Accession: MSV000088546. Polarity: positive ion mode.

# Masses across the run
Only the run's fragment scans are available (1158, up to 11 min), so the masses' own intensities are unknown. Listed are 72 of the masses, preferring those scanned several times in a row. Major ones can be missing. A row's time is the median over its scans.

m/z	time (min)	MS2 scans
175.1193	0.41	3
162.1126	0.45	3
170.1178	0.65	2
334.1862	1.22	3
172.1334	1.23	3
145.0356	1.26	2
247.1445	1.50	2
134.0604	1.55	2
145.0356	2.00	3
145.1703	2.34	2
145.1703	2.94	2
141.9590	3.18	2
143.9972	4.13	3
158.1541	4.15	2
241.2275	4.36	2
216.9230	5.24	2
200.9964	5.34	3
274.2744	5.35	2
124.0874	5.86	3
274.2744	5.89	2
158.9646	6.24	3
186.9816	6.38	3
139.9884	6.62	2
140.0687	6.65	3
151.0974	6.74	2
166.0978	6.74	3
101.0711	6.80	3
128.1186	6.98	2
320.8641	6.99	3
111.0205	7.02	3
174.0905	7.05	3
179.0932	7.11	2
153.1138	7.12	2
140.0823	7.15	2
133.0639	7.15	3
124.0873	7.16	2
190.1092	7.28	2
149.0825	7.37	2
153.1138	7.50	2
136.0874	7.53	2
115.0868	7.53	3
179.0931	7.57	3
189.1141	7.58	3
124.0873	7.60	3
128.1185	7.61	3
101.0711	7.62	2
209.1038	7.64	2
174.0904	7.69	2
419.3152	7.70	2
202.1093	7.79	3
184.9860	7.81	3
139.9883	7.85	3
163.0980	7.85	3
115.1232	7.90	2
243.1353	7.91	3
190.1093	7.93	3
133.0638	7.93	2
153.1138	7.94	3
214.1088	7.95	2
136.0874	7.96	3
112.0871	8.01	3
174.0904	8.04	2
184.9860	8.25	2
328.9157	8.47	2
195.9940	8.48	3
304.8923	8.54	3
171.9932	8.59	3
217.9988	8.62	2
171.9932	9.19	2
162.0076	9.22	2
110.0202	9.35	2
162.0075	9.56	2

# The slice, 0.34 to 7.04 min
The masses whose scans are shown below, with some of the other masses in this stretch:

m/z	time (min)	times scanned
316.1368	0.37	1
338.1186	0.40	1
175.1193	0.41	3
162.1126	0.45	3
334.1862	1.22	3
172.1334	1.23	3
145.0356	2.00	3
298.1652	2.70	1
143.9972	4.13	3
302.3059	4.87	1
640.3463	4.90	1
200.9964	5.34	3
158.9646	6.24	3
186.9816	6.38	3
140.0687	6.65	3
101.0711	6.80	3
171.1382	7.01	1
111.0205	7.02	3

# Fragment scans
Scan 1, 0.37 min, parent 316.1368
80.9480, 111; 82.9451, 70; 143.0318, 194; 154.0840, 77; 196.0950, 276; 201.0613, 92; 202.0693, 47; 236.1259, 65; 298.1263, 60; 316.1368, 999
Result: [M+Na]+ of C12H23NO7; probably CC(C)CC(NC(C=O)C(O)C(O)C(O)CO)C(=O)O or a near isomer. Estimated probability 0.74.
Peak assignments:
- m/z 316.1368 C12H23NNaO7+ (precursor)
- m/z 298.1263 C12H21NNaO6+
- m/z 236.1259 C11H19NNaO3+
- m/z 202.0693 C6H13NNaO5+
- m/z 196.0950 C8H15NNaO3+
- m/z 154.0840 C6H13NNaO2+
- m/z 143.0318 C4H8NaO4+
Possible structures for C12H23NO7 [M+Na]+ (probability):
- CC(C)CC(NC(C=O)C(O)C(O)C(O)CO)C(=O)O: 0.24
- CCC(C)C(NC(C=O)C(O)C(O)C(O)CO)C(=O)O (in silico): 0.04
- none of these: 0.72

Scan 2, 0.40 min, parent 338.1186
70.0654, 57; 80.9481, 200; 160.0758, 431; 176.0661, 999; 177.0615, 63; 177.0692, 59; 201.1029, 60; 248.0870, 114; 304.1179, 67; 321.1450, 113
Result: Comes out with scan 1, and together they fit one molecule, C12H23NO7, as [M+Na]+ there and [M+2Na-H]+ here. Going by this scan only: Precursor loses C6H10O5 to 176.0661. Small ions: 70.0654 C4H8N+. Formula: undetermined. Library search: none.

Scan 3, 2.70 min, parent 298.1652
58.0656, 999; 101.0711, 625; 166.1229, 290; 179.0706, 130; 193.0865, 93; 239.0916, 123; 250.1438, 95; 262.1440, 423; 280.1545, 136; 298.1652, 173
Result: Best ion formula, uncertain: C15H24NO5+. Estimated probability 0.78.
Peak assignments:
- m/z 298.1652 C15H24NO5+ (precursor)
- m/z 280.1545 C15H22NO4+
- m/z 262.1440 C15H20NO3+
- m/z 250.1438 C14H20NO3+
- m/z 239.0916 C12H15O5+
- m/z 193.0865 C11H13O3+
- m/z 179.0706 C10H11O3+
- m/z 166.1229 C10H16NO+
- m/z 58.0656 C3H8N+

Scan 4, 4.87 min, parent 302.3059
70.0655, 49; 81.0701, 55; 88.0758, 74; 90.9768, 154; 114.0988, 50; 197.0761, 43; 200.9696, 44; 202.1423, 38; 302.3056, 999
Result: The ion is C18H40NO2+.

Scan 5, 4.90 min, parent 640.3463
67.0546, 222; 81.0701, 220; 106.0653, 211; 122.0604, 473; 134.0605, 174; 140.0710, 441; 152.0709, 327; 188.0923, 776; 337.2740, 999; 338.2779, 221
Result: Ion C29H55NO12P+, likely [M+H]+ of C29H54NO12P; structure open. Estimated probability 0.88.
Peak assignments:
- m/z 337.2740 C21H37O3+
- m/z 188.0923 C8H14NO4+
- m/z 152.0709 C8H10NO2+
- m/z 140.0710 C7H10NO2+
- m/z 134.0605 C8H8NO+
- m/z 122.0604 C7H8NO+
- m/z 106.0653 C7H8N+
- m/z 81.0701 C6H9+
- m/z 67.0546 C5H7+
Possible structures for C29H54NO12P [M+H]+ (probability):
- CCCCCC=CCC=CCCCCCCCC(=O)OCC(O)COP(=O)(O)OCCNCC1(O)OCC(O)C(O)C1O: 0.39
- CCCCCC=CCC=CCCCCCCCC(=O)OC(CO)COP(=O)(O)OCCNCC1(O)OCC(O)C(O)C1O: 0.27
- Hexosyl LPE 18:2, CCCCCC=CCC=CCCCCCCCC(=O)OC(CO)COP(=O)(O)OCCNC1OC(CO)C(O)C(O)C1O: 0.06
- none of these: 0.28

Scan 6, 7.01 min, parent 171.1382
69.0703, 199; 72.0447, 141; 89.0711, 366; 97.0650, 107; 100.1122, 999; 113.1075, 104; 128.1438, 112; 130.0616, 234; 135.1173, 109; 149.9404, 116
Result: Ion C10H19O2+, likely [M+H]+ of C10H18O2; structure open. Some main peaks are unassigned, so the spectrum may be mixed.

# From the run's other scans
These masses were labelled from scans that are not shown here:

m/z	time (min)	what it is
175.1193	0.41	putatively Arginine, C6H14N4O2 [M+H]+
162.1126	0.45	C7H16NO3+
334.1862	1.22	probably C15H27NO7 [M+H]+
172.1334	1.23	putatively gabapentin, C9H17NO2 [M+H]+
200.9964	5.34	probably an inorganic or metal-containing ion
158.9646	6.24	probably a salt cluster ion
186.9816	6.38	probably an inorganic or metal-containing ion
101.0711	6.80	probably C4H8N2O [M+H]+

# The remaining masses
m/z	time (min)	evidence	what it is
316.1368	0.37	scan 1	likely CC(C)CC(NC(C=O)C(O)C(O)C(O)CO)C(=O)O or an isomer, C12H23NO7 [M+Na]+
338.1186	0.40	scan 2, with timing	probably [M+2Na-H]+ of the molecule that gives 316.1368 (likely CC(C)CC(NC(C=O)C(O)C(O)C(O)CO)C(=O)O or an isomer)
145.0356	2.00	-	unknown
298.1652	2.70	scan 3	tentatively C15H24NO5+
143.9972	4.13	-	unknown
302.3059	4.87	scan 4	probably C18H40NO2+
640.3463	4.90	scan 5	probably C29H54NO12P [M+H]+
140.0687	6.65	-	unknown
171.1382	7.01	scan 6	probably C10H18O2 [M+H]+ (the spectrum may be mixed)
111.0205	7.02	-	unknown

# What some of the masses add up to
- At 0.37 min, 2 masses probably come from one molecule, likely CC(C)CC(NC(C=O)C(O)C(O)C(O)CO)C(=O)O or an isomer (C12H23NO7): 316.1368 [M+Na]+ and 338.1186 [M+2Na-H]+.